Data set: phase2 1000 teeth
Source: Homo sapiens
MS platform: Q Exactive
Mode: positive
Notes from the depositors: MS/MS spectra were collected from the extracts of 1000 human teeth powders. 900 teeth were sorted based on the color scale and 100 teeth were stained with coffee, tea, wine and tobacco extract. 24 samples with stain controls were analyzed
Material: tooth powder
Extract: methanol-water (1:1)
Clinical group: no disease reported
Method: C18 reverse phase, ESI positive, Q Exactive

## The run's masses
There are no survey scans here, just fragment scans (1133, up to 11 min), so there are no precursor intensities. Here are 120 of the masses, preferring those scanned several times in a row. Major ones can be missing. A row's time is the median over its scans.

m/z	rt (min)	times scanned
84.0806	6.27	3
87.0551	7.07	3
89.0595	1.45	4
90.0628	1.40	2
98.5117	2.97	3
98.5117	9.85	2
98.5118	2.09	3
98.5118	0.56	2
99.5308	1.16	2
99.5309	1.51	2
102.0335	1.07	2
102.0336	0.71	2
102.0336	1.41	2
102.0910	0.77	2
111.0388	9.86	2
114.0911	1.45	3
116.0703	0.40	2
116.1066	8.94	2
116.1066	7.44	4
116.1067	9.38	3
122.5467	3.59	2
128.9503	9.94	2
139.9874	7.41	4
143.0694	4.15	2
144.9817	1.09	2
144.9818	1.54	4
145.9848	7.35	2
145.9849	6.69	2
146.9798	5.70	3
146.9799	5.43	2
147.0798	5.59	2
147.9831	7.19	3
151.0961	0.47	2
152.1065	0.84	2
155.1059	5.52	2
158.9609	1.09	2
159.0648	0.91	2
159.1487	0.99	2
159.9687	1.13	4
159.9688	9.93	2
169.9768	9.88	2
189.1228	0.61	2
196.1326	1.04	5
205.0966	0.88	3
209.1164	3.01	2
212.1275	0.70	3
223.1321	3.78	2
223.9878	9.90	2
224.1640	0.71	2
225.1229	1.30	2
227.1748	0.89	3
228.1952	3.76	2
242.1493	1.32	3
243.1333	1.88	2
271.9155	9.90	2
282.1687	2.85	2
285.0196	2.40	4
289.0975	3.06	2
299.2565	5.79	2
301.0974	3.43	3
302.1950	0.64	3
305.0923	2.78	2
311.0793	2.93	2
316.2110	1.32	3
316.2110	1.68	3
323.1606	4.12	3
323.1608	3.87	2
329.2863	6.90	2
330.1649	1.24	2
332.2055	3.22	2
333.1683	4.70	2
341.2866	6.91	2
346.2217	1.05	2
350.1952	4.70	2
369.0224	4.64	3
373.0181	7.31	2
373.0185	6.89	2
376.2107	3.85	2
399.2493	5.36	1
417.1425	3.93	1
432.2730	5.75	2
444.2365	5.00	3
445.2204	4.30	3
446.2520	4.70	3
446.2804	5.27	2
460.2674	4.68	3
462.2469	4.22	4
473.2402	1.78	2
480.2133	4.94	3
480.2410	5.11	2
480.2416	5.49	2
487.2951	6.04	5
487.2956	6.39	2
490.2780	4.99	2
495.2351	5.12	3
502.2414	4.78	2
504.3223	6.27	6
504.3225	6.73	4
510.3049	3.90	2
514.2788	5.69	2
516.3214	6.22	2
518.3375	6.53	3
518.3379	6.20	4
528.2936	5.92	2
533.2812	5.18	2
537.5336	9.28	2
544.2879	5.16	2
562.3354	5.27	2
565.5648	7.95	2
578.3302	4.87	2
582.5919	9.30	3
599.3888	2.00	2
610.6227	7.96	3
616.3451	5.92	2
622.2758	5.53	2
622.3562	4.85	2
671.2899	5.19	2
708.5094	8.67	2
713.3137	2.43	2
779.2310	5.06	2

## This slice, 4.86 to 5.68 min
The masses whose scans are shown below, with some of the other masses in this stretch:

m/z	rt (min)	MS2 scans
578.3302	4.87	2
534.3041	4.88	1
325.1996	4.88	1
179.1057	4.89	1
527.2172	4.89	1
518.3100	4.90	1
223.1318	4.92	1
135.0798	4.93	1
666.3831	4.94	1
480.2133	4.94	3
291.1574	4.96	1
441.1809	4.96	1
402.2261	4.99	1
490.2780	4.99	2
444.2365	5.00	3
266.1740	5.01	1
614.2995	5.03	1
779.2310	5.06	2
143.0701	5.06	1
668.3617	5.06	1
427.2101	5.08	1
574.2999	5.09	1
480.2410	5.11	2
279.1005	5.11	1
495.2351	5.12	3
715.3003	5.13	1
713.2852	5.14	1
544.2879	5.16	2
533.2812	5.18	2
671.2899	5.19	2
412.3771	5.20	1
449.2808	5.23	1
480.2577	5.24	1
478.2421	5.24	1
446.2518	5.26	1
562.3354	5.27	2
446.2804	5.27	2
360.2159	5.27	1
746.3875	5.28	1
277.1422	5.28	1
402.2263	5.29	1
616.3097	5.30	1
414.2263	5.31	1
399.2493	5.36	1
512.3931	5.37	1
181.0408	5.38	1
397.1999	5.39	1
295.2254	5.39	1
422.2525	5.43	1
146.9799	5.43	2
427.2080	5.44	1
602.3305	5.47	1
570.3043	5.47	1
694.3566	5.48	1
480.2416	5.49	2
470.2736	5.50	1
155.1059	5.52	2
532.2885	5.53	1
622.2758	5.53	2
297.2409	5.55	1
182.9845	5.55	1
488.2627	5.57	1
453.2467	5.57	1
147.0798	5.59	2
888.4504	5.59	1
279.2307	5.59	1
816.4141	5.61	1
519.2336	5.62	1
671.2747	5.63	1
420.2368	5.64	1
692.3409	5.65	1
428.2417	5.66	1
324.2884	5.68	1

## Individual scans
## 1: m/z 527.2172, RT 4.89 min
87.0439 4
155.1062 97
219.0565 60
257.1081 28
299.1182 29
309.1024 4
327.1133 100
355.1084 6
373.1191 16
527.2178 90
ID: Candidate ion formulas, none certain: C29H36O7P+, score 0.42. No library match.

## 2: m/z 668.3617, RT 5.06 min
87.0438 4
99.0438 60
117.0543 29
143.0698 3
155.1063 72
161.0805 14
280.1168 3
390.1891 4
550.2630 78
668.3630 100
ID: Candidate ion formulas, none certain: C34H54NO12+, score 0.63. Assuming C34H54NO12+: assigned ions: 550.2630 C28H40NO10+, 390.1891 C21H28NO6+, 161.0805 C7H13O4+, 155.1063 C9H15O2+, 117.0543 C5H9O3+, 99.0438 C5H7O2+, 87.0438 C4H7O2+. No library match.

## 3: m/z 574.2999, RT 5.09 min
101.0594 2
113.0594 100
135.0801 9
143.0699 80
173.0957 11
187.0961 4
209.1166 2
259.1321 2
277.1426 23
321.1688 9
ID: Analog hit: {(Propane-2,2-diyl)bis[(4,1-phenylene)oxy]-2-hydroxypropane-3,1-diyl} bis(2-methylprop-2-enoate) | C=C(C)C(=O)OCC(O)COc1ccc(C(C)(C)c2ccc(OCC(O)COC(=O)C(=C)C)cc2)cc1 | [M+NH4]+ | delta +44.0262 | +C2H4O. Formula C31H40O9, [M+NH4]+. The link is tentative.
Assigned peaks: 259.1321: C16H19O3+; 209.1166: C12H17O3+; 187.0961: C9H15O4+; 173.0957: C12H13O+; 143.0699: C7H11O3+; 135.0801: C9H11O+; 113.0594: C6H9O2+; 101.0594: C5H9O2+

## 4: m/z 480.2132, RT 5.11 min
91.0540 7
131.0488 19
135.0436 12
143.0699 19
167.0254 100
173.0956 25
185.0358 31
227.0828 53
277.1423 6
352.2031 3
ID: C25H35ClNO6+; most likely C25H31ClO6 as [M+NH4]+. No structure assigned. Class: Benzene and substituted derivatives.
Candidates for C25H31ClO6 [M+NH4]+, with the chance of each: C=C(C)C(=O)OCC(O)COc1ccc(C(C)(C)c2ccc(OCC(O)CCl)cc2)cc1 (in silico) 0.22; something else 0.78
Assigned peaks: 277.1423: C16H21O4+; 227.0828: C12H16ClO2+; 185.0358: C9H10ClO2+; 173.0956: C12H13O+; 167.0254: C9H8ClO+; 143.0699: C7H11O3+; 135.0436: C8H7O2+; 131.0488: C9H7O+; 91.0540: C7H7+

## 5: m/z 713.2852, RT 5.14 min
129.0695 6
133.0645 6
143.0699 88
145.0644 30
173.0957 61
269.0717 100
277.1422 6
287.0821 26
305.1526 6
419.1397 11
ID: Fragments with one fitting formula: 143.0699 C7H11O3+, 129.0695 C10H9+. Candidate ion formulas, none certain: C41H46O9P+, score 0.44. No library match.

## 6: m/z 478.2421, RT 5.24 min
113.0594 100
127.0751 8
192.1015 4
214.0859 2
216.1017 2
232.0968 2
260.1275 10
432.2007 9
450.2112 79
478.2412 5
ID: C25H36NO8+; most likely C25H35NO8 as [M+H]+. No structure assigned.
Assigned peaks: 478.2412: C25H36NO8+ (precursor); 450.2112: C23H32NO8+ (C2H4 lost); 432.2007: C23H30NO7+ (C2H6O lost); 260.1275: C15H18NO3+; 192.1015: C11H14NO2+; 127.0751: C7H11O2+; 113.0594: C6H9O2+

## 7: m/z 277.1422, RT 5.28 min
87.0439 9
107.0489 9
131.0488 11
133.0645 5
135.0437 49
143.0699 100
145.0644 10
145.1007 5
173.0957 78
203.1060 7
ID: Ion formula probably C16H21O4+.
Candidates for C16H20O4 [M+H]+, with the chance of each: C=C(C)C(=O)OCC(O)COc1ccc2c(c1)C2CC 0.08; C=CCc1ccccc1OCC(O)COC(=O)C(=C)C (in silico) 0.04; something else 0.88
Assigned peaks: 203.1060: C13H15O2+ (C3H6O2 lost); 173.0957: C12H13O+; 145.1007: C11H13+; 145.0644: C10H9O+; 143.0699: C7H11O3+; 135.0437: C8H7O2+; 133.0645: C9H9O+; 131.0488: C9H7O+; 107.0489: C7H7O+; 87.0439: C4H7O2+

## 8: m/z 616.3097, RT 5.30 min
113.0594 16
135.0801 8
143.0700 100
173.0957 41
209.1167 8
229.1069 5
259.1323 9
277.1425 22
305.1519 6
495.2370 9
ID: C33H46NO10+; most likely C33H42O10 as [M+NH4]+. No structure assigned. Class: Benzene and substituted derivatives.
Assigned peaks: 495.2370: C29H35O7+; 305.1519: C21H21O2+; 277.1425: C16H21O4+; 259.1323: C16H19O3+; 229.1069: C11H17O5+; 209.1167: C12H17O3+; 173.0957: C12H13O+; 143.0700: C7H11O3+; 135.0801: C9H11O+; 113.0594: C6H9O2+

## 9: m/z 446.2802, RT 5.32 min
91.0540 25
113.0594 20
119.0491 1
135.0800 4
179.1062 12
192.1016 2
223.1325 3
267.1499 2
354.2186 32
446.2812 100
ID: Ion formula probably C27H41ClNO2+. Class: Benzene and substituted derivatives.
Candidates for C27H41ClNO2 [M]+, with the chance of each: Strepthonium A, CC(C)(C)CC(C)(C)c1ccc(OCCOCC[N+](C)(C)Cc2ccccc2)c(Cl)c1 0.47; something else 0.53
Assigned peaks: 446.2812: C27H41ClNO2+ (precursor); 354.2186: C20H33ClNO2+ (C7H8 lost); 267.1499: C16H24ClO+; 192.1016: C11H14NO2+; 179.1062: C11H15O2+; 135.0800: C9H11O+; 113.0594: C6H9O2+; 91.0540: C7H7+

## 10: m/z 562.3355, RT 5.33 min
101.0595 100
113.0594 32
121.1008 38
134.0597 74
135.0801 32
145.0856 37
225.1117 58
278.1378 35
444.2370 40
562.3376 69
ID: Ion formula probably C31H48NO8+.
Assigned peaks: 562.3376: C31H48NO8+ (precursor); 444.2370: C25H34NO6+; 278.1378: C15H20NO4+; 225.1117: C12H17O4+; 145.0856: C7H13O3+; 135.0801: C9H11O+; 134.0597: C8H8NO+; 121.1008: C9H13+; 113.0594: C6H9O2+; 101.0595: C5H9O2+

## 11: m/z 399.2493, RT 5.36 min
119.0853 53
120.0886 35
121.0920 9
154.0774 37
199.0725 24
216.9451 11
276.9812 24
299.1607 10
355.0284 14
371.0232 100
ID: Ion formula probably C18H40O7P+.

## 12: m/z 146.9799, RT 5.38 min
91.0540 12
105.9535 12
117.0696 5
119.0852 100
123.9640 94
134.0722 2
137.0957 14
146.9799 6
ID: No formula scored well. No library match.

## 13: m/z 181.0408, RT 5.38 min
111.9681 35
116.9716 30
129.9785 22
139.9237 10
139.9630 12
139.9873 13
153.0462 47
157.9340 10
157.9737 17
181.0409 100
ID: Precursor loses CO to 153.0462. No formula scored well. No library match.

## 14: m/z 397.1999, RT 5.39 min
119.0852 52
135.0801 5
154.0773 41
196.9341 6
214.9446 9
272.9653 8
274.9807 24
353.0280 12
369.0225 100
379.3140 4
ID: The ion is C24H29O5+. This scan alone may not settle the call.

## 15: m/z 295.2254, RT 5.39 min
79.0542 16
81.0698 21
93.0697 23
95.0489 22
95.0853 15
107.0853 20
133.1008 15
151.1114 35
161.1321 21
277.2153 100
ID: Tentatively the lipid FA 18:3;O (C18H30O3, [M+H]+).
Assigned peaks: 277.2153: C18H29O2+ (H2O lost); 161.1321: C12H17+; 151.1114: C10H15O+; 133.1008: C10H13+; 107.0853: C8H11+; 95.0853: C7H11+; 95.0489: C6H7O+; 93.0697: C7H9+; 81.0698: C6H9+; 79.0542: C6H7+

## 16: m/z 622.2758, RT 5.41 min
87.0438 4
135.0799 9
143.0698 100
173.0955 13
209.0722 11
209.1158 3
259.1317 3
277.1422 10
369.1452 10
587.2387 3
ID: C32H45ClNO9+; most likely C32H41ClO9 as [M+NH4]+. No structure assigned. Class: Benzene and substituted derivatives.
Candidates for C32H41ClO9 [M+NH4]+, with the chance of each: C=C(C)C(=O)OCC(O)COc1ccc(C(C)(C)c2ccc(OCC(CCl)OCC(O)COC(=O)C(=C)C)cc2)cc1 (in silico) 0.12; something else 0.88
Assigned peaks: 369.1452: C19H26ClO5+; 277.1422: C16H21O4+; 209.0722: C12H14ClO+; 173.0955: C12H13O+; 143.0698: C7H11O3+; 135.0799: C9H11O+; 87.0438: C4H7O2+

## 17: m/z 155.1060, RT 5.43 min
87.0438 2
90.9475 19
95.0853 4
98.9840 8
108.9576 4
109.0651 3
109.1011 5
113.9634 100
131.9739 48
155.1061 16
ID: Ion formula probably C9H15O2+. Some main peaks are unassigned, so the spectrum may be mixed.

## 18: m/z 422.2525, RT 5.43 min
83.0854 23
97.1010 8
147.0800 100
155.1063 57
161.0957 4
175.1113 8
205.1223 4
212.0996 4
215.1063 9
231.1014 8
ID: C23H36NO6+; most likely C23H32O6 as [M+NH4]+. No structure assigned.
Assigned peaks: 231.1014: C14H15O3+; 215.1063: C14H15O2+; 205.1223: C13H17O2+; 175.1113: C12H15O+; 161.0957: C11H13O+; 155.1063: C9H15O2+; 147.0800: C10H11O+; 97.1010: C7H13+; 83.0854: C6H11+

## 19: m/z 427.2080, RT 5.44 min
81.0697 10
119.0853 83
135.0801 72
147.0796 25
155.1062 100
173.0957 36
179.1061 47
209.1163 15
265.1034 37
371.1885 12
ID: Comes out with scan 18, and the two masses fit one molecule, C23H32O6, as [M+NH4]+ there and [M+Na]+ here. Without that clue: Fragments with one fitting formula: 155.1062 C9H15O2+, 135.0801 C9H11O+, 119.0853 C9H11+, 81.0697 C6H9+. Candidate ion formulas, none certain: C23H32NaO6+, score 0.29. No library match.

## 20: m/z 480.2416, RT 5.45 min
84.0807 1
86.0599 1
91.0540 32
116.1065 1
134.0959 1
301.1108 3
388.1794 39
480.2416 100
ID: Candidate ion formulas, none certain: C21H38NO11+, score 0.88. Assuming C21H38NO11+: peaks explained: 388.1794 C14H30NO11+, 301.1108 C10H21O10+, 91.0540 C7H7+. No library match.

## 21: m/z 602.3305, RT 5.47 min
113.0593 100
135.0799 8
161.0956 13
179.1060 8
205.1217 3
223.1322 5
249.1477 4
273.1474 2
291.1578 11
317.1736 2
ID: [M+NH4]+ of C33H44O9; best candidate, uncertain: C=C(C)C(=O)OCCOCCOCCOc1ccc(C(C)(C)c2ccc(OCCOCCOC(=O)C(=C)C)cc2)cc1. Class: Benzene and substituted derivatives.
Candidates for C33H44O9 [M+NH4]+, with the chance of each: C=C(C)C(=O)OCCOCCOCCOc1ccc(C(C)(C)c2ccc(OCCOCCOC(=O)C(=C)C)cc2)cc1 0.68; something else 0.32
Assigned peaks: 291.1578: C17H23O4+; 249.1477: C15H21O3+; 223.1322: C13H19O3+; 179.1060: C11H15O2+; 161.0956: C11H13O+; 135.0799: C9H11O+; 113.0593: C6H9O2+

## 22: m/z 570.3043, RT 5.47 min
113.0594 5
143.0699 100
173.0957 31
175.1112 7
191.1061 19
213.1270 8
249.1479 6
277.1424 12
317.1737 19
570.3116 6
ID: C32H44NO8+; most likely C32H40O8 as [M+NH4]+. No structure assigned. Class: Benzene and substituted derivatives.
Assigned peaks: 317.1737: C19H25O4+; 277.1424: C16H21O4+; 249.1479: C15H21O3+; 213.1270: C15H17O+; 191.1061: C12H15O2+; 175.1112: C12H15O+; 173.0957: C12H13O+; 143.0699: C7H11O3+; 113.0594: C6H9O2+

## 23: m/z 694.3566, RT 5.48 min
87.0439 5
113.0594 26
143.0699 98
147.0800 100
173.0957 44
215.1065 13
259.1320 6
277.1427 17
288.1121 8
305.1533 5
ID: Ion formula probably C40H48N5O6+.
Assigned peaks: 305.1533: C21H21O2+; 288.1121: C18H14N3O+; 259.1320: C16H19O3+; 215.1065: C14H15O2+; 173.0957: C12H13O+; 147.0800: C10H11O+; 143.0699: C7H11O3+; 113.0594: C6H9O2+; 87.0439: C4H7O2+

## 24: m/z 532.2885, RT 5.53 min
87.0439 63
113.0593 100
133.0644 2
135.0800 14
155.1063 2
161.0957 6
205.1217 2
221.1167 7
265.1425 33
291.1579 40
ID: C29H42NO8+; most likely C29H38O8 as [M+NH4]+. No structure assigned. Class: Benzene and substituted derivatives.
Candidates for C29H38O8 [M+NH4]+, with the chance of each: C=C(C)C(=O)OCCOCCOc1ccc(C(C)(C)c2ccc(OCCOCCOC(C)=O)cc2)cc1 (in silico) 0.22; something else 0.78
Assigned peaks: 291.1579: C17H23O4+; 265.1425: C15H21O4+; 221.1167: C13H17O3+; 161.0957: C11H13O+; 135.0800: C9H11O+; 113.0593: C6H9O2+; 87.0439: C4H7O2+

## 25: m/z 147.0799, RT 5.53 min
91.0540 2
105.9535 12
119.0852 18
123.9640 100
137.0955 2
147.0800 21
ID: Ion formula probably C10H11O+. Some main peaks are unassigned, so the spectrum may be mixed.

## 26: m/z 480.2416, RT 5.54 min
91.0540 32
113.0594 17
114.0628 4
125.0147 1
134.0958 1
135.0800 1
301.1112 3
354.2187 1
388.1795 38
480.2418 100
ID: Fragments with one fitting formula: 113.0594 C6H9O2+, 91.0540 C7H7+. No formula scored well. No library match.

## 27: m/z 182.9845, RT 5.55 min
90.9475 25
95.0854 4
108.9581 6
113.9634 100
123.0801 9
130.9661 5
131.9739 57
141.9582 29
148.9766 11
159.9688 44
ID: Reads as inorganic or metal-containing ion.

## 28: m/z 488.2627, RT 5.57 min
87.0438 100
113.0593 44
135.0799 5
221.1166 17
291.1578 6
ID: C27H38NO7+; most likely C27H34O7 as [M+NH4]+. No structure assigned. Class: Benzene and substituted derivatives.
Candidates for C27H34O7 [M+NH4]+, with the chance of each: C=C(C)C(=O)OCCOCCOc1ccc(C(C)(C)c2ccc(OCCOC(C)=O)cc2)cc1 (in silico) 0.23; something else 0.77
Assigned peaks: 291.1578: C17H23O4+; 221.1166: C13H17O3+; 135.0799: C9H11O+; 113.0593: C6H9O2+; 87.0438: C4H7O2+

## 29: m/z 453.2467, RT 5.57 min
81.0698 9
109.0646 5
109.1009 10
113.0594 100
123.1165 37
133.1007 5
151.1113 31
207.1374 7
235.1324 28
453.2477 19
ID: The ion is C24H37O8+.
Assigned peaks: 453.2477: C24H37O8+ (precursor); 235.1324: C14H19O3+; 207.1374: C13H19O2+; 151.1113: C10H15O+; 133.1007: C10H13+; 123.1165: C9H15+; 113.0594: C6H9O2+; 109.1009: C8H13+; 109.0646: C7H9O+; 81.0698: C6H9+

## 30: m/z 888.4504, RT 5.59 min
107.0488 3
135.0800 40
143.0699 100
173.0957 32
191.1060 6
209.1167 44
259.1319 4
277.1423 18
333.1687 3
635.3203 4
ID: C50H66NO13+; most likely C50H62O13 as [M+NH4]+. No structure assigned. Class: Benzene and substituted derivatives.
Candidates for C50H62O13 [M+NH4]+, with the chance of each: C=C(C)C(=O)OCC(O)COc1ccc(C(C)(C)c2ccc(OCC(O)COCC(O)COc3ccc(C(C)(C)c4ccc(OCC(O)COC(=O)C(=C)C)cc4)cc3)cc2)cc1 (in silico) 0.16; CC=CC(=O)OCC(O)COc1ccc(C(C)(C)c2ccc(OCC(O)COCC(O)COc3ccc(C(C)(C)c4ccc(OCC(O)COC(=O)C=CC)cc4)cc3)cc2)cc1 (in silico) 0.05; something else 0.79
Assigned peaks: 277.1423: C16H21O4+; 209.1167: C12H17O3+; 191.1060: C12H15O2+; 173.0957: C12H13O+; 143.0699: C7H11O3+; 135.0800: C9H11O+

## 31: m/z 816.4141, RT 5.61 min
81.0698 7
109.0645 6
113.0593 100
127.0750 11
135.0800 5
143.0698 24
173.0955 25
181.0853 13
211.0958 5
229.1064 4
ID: Ion formula probably C43H62NO14+.
Assigned peaks: 229.1064: C11H17O5+; 211.0958: C11H15O4+; 181.0853: C10H13O3+; 173.0955: C12H13O+; 143.0698: C7H11O3+; 135.0800: C9H11O+; 127.0750: C7H11O2+; 113.0593: C6H9O2+; 109.0645: C7H9O+; 81.0698: C6H9+

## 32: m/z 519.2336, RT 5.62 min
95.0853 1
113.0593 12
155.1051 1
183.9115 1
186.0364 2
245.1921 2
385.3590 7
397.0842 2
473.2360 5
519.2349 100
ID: The ion is C29H36NaO7+. Another ion of the same compound would help confirm this.

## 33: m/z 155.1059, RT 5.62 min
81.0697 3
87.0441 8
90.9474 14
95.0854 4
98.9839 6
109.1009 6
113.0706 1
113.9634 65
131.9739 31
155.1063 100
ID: Ion formula probably C9H15O2+. Some main peaks are unassigned, so the spectrum may be mixed.

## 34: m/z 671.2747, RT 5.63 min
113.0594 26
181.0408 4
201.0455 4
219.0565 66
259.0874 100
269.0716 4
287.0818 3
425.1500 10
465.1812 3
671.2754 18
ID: Fragments with one fitting formula: 113.0594 C6H9O2+. Candidate ion formulas, none certain: C39H44O8P+, score 0.11. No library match.

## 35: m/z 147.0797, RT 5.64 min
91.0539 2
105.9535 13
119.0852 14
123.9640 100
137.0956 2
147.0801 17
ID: Ion formula probably C10H11O+. Some main peaks are unassigned, so the spectrum may be mixed.

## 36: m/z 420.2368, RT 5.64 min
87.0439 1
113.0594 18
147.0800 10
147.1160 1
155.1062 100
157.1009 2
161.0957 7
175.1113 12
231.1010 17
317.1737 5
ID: C23H34NO6+; most likely C23H30O6 as [M+NH4]+. No structure assigned.
Assigned peaks: 317.1737: C19H25O4+; 231.1010: C14H15O3+; 175.1113: C12H15O+; 161.0957: C11H13O+; 155.1062: C9H15O2+; 147.0800: C10H11O+; 113.0594: C6H9O2+

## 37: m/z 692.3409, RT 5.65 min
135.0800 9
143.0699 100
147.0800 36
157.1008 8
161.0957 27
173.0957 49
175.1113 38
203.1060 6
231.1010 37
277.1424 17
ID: Fragments with one fitting formula: 157.1008 C12H13+, 143.0699 C7H11O3+. Candidate ion formulas, none certain: C39H50NO10+, score 0.43. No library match.

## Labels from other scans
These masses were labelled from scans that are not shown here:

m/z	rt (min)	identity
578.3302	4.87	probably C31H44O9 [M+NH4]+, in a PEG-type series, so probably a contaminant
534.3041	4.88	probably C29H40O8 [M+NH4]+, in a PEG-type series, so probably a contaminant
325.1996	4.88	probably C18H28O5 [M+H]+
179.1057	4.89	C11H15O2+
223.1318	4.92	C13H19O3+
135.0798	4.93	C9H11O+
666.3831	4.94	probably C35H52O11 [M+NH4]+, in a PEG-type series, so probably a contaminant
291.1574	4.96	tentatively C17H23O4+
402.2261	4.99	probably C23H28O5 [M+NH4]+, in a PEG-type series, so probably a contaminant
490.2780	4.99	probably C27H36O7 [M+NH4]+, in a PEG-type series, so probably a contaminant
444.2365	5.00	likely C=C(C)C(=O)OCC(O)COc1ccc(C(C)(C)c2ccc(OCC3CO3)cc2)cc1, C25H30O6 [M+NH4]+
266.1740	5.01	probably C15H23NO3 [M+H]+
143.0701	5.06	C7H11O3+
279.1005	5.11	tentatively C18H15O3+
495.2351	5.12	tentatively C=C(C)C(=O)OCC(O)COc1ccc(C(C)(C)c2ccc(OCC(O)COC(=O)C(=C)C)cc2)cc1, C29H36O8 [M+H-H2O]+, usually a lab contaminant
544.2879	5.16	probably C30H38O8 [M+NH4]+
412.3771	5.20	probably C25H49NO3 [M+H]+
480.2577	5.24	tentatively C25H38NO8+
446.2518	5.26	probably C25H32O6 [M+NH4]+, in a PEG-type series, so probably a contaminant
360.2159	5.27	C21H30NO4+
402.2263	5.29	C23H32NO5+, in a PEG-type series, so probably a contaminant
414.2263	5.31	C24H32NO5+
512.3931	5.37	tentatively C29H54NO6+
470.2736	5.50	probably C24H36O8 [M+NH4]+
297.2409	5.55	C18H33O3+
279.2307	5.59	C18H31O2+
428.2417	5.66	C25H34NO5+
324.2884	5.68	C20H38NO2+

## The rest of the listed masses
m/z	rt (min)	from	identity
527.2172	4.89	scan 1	unlabelled
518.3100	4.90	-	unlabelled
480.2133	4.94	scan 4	probably C25H31ClO6 [M+NH4]+
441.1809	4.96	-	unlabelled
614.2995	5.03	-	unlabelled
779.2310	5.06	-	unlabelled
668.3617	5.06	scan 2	unlabelled
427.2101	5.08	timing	probably [M+H]+ of the molecule that gives 444.2365 (C25H30O6)
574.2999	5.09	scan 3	probably C31H40O9 [M+NH4]+
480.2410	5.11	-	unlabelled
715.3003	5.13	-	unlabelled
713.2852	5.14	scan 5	unlabelled
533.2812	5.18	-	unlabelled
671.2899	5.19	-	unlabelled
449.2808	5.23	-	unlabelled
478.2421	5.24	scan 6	probably C25H35NO8 [M+H]+
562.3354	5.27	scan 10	tentatively C31H48NO8+
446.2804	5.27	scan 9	tentatively C27H41ClNO2+
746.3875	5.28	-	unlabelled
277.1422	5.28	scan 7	tentatively C16H21O4+
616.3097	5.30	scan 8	probably C33H42O10 [M+NH4]+
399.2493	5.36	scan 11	tentatively C18H40O7P+
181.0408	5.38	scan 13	unlabelled
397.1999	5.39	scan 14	probably C24H29O5+
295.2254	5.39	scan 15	tentatively FA 18:3;O, C18H30O3 [M+H]+
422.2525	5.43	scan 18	probably C23H32O6 [M+NH4]+
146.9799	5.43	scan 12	unlabelled
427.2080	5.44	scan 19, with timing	probably [M+Na]+ of the molecule that gives 422.2525 (C23H32O6)
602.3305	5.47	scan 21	tentatively C=C(C)C(=O)OCCOCCOCCOc1ccc(C(C)(C)c2ccc(OCCOCCOC(=O)C(=C)C)cc2)cc1, C33H44O9 [M+NH4]+, usually a lab contaminant
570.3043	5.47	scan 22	probably C32H40O8 [M+NH4]+
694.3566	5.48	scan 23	tentatively C40H48N5O6+
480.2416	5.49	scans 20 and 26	unlabelled
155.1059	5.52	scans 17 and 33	tentatively C9H15O2+ (the spectrum may be mixed)
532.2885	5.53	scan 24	probably C29H38O8 [M+NH4]+
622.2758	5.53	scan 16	probably C32H41ClO9 [M+NH4]+
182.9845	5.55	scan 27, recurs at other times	probably an inorganic or metal-containing ion (perhaps background, or a peak's tail)
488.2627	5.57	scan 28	probably C27H34O7 [M+NH4]+
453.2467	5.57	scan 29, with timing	probably [M+H]+ of the molecule that gives 470.2736 (C24H36O8)
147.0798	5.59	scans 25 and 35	tentatively C10H11O+ (the spectrum may be mixed)
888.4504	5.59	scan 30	probably C50H62O13 [M+NH4]+
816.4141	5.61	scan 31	tentatively C43H62NO14+
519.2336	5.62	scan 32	probably C29H36NaO7+
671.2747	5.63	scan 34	unlabelled
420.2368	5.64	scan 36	probably C23H30O6 [M+NH4]+
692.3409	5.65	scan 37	unlabelled

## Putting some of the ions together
- At 5.00 min, 2 masses probably come from one molecule, likely C=C(C)C(=O)OCC(O)COc1ccc(C(C)(C)c2ccc(OCC3CO3)cc2)cc1 (C25H30O6): 444.2365 [M+NH4]+ and 427.2101 [M+H]+.
- At 5.43 min, 2 masses probably come from one molecule, C23H32O6: 422.2525 [M+NH4]+ and 427.2080 [M+Na]+.
- At 5.50 min, 2 masses probably come from one molecule, C24H36O8: 470.2736 [M+NH4]+ and 453.2467 [M+H]+.